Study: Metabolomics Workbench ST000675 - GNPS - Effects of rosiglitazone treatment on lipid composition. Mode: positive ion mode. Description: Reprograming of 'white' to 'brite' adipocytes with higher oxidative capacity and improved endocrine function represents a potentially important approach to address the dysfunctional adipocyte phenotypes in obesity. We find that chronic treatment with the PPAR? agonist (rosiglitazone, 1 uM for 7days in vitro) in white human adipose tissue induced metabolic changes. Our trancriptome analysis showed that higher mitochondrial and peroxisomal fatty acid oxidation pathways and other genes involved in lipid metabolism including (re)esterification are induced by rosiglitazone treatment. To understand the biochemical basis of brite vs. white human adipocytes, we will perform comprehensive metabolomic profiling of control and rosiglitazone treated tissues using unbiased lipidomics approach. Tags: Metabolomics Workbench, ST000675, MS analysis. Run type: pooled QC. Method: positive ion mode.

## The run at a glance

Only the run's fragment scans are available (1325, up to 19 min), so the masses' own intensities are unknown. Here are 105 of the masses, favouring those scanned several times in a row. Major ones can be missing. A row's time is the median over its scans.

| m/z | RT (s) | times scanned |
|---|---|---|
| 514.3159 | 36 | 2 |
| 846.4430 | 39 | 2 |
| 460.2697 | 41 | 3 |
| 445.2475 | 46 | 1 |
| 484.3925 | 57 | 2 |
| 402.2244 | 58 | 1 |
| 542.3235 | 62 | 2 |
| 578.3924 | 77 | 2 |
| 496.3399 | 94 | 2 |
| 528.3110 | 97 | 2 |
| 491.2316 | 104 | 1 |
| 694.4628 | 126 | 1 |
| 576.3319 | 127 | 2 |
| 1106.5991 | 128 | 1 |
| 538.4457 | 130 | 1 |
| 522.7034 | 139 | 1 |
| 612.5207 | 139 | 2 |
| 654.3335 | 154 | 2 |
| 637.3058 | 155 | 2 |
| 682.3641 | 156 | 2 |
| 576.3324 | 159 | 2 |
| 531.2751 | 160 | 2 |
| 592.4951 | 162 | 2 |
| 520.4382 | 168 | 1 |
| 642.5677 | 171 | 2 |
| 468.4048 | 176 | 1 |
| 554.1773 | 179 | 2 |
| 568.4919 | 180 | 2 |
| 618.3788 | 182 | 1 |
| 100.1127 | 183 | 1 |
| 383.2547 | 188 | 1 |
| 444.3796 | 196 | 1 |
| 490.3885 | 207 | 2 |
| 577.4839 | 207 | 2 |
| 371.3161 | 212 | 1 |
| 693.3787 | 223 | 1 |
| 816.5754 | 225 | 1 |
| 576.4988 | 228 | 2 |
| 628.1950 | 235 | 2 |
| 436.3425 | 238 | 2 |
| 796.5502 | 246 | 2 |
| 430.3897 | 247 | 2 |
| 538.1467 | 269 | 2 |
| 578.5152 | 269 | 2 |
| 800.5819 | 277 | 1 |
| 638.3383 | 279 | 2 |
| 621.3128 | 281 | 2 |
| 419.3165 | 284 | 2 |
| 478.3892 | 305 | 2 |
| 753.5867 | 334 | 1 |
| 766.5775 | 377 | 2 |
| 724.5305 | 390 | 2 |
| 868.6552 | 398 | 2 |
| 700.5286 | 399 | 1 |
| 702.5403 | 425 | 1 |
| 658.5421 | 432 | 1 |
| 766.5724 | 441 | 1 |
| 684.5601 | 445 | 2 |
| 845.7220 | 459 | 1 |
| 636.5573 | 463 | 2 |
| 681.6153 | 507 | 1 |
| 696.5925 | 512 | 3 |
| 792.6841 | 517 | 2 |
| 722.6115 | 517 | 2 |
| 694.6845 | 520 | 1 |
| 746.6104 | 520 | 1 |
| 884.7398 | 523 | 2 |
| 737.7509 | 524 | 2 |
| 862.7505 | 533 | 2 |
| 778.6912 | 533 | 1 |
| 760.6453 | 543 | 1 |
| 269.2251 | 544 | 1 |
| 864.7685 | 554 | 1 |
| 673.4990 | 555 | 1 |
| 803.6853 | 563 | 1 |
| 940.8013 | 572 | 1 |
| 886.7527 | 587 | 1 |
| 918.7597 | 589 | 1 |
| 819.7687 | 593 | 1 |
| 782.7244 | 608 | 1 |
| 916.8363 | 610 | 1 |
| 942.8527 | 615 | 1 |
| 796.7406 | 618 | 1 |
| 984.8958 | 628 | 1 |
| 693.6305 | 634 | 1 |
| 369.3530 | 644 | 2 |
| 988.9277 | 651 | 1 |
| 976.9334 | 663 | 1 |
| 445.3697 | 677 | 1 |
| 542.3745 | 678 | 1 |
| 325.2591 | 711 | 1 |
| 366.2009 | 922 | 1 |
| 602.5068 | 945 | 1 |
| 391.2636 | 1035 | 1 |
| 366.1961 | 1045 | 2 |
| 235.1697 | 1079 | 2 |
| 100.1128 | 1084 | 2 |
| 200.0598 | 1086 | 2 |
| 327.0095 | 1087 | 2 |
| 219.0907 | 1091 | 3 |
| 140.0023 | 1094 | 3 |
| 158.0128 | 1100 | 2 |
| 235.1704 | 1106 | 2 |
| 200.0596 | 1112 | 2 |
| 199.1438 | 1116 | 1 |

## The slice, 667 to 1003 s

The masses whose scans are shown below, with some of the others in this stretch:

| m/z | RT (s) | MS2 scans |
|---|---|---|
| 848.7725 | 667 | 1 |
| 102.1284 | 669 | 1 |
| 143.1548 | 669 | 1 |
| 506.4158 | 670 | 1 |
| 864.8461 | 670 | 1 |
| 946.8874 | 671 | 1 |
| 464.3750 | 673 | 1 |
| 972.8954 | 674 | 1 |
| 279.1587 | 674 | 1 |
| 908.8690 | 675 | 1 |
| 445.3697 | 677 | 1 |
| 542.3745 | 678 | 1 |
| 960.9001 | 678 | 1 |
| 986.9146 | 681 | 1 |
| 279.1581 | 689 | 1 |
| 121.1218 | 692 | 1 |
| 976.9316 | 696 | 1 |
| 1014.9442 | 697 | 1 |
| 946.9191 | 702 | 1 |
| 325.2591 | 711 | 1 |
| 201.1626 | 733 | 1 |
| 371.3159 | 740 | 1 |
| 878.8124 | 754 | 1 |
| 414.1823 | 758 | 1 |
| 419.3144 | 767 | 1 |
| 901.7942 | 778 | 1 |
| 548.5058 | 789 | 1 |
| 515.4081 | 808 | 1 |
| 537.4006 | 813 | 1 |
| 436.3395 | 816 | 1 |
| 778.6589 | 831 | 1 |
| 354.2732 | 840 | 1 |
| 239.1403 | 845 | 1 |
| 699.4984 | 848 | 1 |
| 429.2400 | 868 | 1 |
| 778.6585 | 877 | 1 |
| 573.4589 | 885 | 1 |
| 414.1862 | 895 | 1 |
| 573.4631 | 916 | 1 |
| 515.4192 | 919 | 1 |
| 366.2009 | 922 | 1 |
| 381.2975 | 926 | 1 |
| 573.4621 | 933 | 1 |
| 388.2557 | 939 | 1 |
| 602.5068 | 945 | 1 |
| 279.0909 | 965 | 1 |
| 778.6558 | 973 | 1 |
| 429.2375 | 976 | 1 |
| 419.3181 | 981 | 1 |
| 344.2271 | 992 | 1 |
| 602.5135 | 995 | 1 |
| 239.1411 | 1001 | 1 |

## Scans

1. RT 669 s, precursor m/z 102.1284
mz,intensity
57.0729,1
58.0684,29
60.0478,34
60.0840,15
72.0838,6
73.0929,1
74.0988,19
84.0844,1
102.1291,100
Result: Best ion formula, uncertain: C6H16N+.

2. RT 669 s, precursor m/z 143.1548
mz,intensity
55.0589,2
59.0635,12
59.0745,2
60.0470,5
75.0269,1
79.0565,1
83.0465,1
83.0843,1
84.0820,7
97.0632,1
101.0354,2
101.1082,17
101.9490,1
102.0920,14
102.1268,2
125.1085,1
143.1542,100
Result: Best ion formula, uncertain: C8H19N2+. Another ion of the same compound would help confirm this.

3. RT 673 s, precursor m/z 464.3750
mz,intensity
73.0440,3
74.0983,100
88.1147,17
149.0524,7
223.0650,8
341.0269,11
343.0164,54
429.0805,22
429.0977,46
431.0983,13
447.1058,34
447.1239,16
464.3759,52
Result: Best ion formula, uncertain: C28H50NO4+. A better scan would help confirm this. Some main peaks are unassigned, so the spectrum may be mixed.

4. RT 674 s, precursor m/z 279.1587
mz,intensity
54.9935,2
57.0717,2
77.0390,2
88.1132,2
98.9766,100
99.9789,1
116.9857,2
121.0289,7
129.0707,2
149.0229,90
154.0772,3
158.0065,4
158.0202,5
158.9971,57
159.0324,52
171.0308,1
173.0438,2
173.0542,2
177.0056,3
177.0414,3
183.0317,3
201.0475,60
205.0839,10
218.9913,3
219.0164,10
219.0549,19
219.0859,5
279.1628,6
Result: Reads as calcium adduct ion (CaC10H27N2O4+). Estimated probability 0.73.

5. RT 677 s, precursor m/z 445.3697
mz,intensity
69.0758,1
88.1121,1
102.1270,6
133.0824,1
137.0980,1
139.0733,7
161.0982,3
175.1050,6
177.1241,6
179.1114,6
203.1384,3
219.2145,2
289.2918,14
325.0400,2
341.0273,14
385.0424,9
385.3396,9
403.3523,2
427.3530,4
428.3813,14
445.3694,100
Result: Composition C29H49O3+; not identified further. A better scan would help confirm this.

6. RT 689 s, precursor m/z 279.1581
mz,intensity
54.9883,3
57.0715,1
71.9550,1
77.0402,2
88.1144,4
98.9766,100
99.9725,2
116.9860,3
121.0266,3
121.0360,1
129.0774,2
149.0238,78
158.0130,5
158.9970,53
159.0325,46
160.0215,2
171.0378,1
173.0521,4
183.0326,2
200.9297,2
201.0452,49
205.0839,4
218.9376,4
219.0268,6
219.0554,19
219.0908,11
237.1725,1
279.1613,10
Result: Reads as calcium adduct ion (CaC10H27N2O4+). Estimated probability 0.73.

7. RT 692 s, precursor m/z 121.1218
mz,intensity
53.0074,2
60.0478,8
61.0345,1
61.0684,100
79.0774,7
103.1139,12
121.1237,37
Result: Best ion formula, uncertain: C6H17O2+. Some main peaks are unassigned, so the spectrum may be mixed.

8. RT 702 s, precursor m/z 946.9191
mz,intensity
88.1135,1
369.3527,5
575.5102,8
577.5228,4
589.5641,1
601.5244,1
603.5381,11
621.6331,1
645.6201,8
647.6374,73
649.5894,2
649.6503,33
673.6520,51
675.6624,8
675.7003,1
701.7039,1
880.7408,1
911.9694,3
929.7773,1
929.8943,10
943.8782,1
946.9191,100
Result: Best ion formula, uncertain: C61H120NO5+.
Fragment ions: m/z 369.3527 C27H45+ | m/z 577.5228 C37H69O4+ | m/z 645.6201 C43H81O3+ | m/z 647.6374 C43H83O3+ | m/z 649.6503 C43H85O3+ | m/z 673.6520 C45H85O3+ | m/z 929.8943 C61H117O5+ | m/z 946.9191 C61H120NO5+ precursor

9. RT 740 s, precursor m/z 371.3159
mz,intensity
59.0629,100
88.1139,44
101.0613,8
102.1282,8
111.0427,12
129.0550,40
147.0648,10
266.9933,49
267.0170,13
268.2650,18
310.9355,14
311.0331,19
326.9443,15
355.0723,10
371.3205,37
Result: Best ion formula, uncertain: C22H43O4+. This spectrum alone may not be enough to confirm it.

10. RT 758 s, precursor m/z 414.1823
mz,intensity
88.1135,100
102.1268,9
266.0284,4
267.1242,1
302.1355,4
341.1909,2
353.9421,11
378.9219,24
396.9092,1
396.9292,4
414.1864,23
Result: By mass alone: 88.1135 C5H14N+. Candidate ion formulas, none certain: C16H34NO7P2+ 0.12. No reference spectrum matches.

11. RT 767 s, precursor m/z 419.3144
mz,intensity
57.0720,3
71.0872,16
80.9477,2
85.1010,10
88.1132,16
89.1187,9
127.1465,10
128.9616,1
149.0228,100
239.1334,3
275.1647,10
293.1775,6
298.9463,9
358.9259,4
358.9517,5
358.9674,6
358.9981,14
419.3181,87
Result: Ion C26H43O4+, likely [M+H]+ of C26H42O4; structure open. Estimated probability 0.81. Likely class: Benzene and substituted derivatives.
Chance of each structure for C26H42O4 [M+H]+: 0.12 Diisononyl phthalate, CC(C)CCCCCCOC(=O)c1ccccc1C(=O)OCCCCCCC(C)C | 0.04 Octyl decyl phthalate, CCCCCCCCCCOC(=O)c1ccccc1C(=O)OCCCCCCCC | 0.84 not listed
Fragment ions: m/z 85.1010 C6H13+ | m/z 149.0228 C8H5O3+ | m/z 275.1647 C17H23O3+ | m/z 293.1775 C17H25O4+ | m/z 419.3181 C26H43O4+ precursor

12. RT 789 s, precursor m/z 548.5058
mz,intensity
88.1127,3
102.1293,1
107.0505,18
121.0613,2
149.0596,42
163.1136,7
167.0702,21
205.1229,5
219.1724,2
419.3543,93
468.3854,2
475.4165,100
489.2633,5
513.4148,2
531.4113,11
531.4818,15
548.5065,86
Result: Likely Irganox 1076, CCCCCCCCCCCCCCCCCCOC(=O)CCc1cc(C(C)(C)C)c(O)c(C(C)(C)C)c1 or a close isomer (C35H62O3, [M+NH4]+). Estimated probability 0.87. Likely class: Fatty Acyls.
Chance of each structure for C35H62O3 [M+NH4]+: 0.39 Irganox 1076, CCCCCCCCCCCCCCCCCCOC(=O)CCc1cc(C(C)(C)C)c(O)c(C(C)(C)C)c1 | 0.03 octadecyl 3-(2,3-ditert-butyl-4-hydroxyphenyl)propanoate, CCCCCCCCCCCCCCCCCCOC(=O)CCc1ccc(O)c(C(C)(C)C)c1C(C)(C)C | 0.58 not listed
Fragment ions: m/z 107.0505 C7H7O+ | m/z 149.0596 C9H9O2+ | m/z 167.0702 C9H11O3+ | m/z 205.1229 C13H17O2+ | m/z 419.3543 C27H47O3+ | m/z 475.4165 C31H55O3+ | m/z 531.4818 C35H63O3+ | m/z 548.5065 C35H66NO3+ precursor

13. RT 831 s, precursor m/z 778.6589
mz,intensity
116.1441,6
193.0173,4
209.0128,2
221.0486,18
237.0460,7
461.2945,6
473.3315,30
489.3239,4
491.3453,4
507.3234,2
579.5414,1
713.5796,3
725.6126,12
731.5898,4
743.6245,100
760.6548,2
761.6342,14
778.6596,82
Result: Neutral losses: NH3 to 761.6342, H2O + NH3 to 743.6245. By mass alone: 116.1441 C7H18N+. Formula: undetermined. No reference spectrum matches.

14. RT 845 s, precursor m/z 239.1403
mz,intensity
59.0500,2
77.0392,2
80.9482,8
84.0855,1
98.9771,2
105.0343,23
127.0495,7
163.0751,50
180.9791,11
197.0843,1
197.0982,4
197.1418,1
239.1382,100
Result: Best ion formula, uncertain: C12H19N2O3+. This spectrum alone may not be enough to confirm it. Estimated probability 0.68.
Fragment ions: m/z 59.0500 C3H7O+ | m/z 105.0343 C7H5O+ | m/z 127.0495 C5H7N2O2+ | m/z 163.0751 C10H11O2+ | m/z 239.1382 C12H19N2O3+ precursor

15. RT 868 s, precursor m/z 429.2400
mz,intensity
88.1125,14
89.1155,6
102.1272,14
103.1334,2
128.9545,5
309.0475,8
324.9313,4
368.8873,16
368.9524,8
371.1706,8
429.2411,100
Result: By mass alone: 102.1272 C6H16N+, 88.1125 C5H14N+. Formula: undetermined. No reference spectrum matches.

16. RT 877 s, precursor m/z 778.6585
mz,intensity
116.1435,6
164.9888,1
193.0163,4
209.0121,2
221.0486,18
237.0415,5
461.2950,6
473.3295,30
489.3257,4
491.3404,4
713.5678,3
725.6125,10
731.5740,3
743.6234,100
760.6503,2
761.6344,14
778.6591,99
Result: Neutral losses: NH3 to 761.6344, H2O + NH3 to 743.6234. By mass alone: 116.1435 C7H18N+. Formula: undetermined. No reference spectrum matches.

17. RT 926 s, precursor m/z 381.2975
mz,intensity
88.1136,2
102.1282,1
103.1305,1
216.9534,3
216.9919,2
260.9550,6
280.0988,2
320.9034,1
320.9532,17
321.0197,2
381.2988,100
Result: By mass alone: 102.1282 C6H16N+, 88.1136 C5H14N+. Formula: undetermined. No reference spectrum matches.

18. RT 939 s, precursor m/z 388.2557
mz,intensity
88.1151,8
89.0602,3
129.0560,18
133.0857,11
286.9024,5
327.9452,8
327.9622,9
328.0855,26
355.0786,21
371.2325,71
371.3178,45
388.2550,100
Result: Best ion formula, uncertain: C16H38NO9+. This spectrum alone may not be enough to confirm it.

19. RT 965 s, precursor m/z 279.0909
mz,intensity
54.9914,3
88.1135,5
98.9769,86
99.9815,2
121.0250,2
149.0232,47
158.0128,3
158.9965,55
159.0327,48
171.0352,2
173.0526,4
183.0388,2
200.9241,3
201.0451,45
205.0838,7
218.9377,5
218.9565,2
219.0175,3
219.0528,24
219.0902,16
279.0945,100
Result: Reads as metal adduct ion. Estimated probability 0.56.

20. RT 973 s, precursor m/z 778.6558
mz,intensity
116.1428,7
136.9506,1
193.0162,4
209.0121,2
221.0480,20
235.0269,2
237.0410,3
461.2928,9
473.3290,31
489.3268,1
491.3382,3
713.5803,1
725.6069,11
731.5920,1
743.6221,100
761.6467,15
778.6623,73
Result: Neutral losses: H2O + NH3 to 743.6221. By mass alone: 116.1428 C7H18N+. Formula: undetermined. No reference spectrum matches.

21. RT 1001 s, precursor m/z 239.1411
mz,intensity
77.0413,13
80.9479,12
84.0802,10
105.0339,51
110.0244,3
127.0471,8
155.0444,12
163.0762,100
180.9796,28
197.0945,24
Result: Neutral losses: C3H6 to 197.0945. Formula: undetermined. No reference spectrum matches.

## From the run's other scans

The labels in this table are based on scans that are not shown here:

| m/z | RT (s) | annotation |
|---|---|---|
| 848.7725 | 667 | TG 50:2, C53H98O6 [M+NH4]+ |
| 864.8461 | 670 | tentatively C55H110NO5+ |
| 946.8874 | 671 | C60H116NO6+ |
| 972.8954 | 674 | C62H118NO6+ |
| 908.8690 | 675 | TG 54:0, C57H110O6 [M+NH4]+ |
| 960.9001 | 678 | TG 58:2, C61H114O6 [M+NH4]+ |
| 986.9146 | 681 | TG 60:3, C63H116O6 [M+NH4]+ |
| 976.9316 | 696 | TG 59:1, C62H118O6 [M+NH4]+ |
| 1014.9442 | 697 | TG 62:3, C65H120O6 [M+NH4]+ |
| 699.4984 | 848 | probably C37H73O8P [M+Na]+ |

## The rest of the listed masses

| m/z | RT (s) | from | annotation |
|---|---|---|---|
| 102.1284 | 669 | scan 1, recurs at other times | tentatively C6H16N+ (perhaps background, or a peak's tail) |
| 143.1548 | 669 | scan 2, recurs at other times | tentatively C8H19N2+ (perhaps background, or a peak's tail) |
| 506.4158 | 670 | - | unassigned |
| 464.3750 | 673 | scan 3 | tentatively C28H50NO4+ (the spectrum may be mixed) |
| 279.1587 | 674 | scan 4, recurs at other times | probably a calcium adduct ion (perhaps background, or a peak's tail) |
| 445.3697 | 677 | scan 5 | probably C29H49O3+ |
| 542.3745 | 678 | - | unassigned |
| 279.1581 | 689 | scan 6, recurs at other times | probably a calcium adduct ion (perhaps background, or a peak's tail) |
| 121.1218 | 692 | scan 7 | tentatively C6H17O2+ (the spectrum may be mixed) |
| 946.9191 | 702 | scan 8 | tentatively C61H120NO5+ |
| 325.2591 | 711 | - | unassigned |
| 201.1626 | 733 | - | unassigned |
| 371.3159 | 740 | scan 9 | tentatively C22H43O4+ |
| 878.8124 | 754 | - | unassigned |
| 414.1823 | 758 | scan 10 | unassigned |
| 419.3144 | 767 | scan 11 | probably C26H42O4 [M+H]+ |
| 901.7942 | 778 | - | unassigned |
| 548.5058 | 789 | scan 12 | likely Irganox 1076 or an isomer, C35H62O3 [M+NH4]+, usually a lab contaminant |
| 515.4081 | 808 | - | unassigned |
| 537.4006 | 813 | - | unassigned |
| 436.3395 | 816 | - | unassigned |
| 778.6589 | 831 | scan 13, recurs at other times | unassigned (perhaps background, or a peak's tail) |
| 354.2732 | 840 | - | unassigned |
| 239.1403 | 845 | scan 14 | tentatively C12H19N2O3+ |
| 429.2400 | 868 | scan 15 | unassigned |
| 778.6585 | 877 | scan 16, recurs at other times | unassigned (perhaps background, or a peak's tail) |
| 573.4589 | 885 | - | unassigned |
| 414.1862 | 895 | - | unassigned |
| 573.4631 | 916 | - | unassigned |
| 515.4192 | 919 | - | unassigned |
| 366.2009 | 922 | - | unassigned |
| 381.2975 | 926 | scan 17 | unassigned |
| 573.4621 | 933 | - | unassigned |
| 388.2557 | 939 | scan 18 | tentatively C16H38NO9+ |
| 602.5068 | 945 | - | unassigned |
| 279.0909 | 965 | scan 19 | probably a metal adduct ion |
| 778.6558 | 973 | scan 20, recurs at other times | unassigned (perhaps background, or a peak's tail) |
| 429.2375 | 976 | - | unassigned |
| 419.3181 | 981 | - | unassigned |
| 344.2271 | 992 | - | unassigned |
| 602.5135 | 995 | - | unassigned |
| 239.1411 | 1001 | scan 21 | unassigned |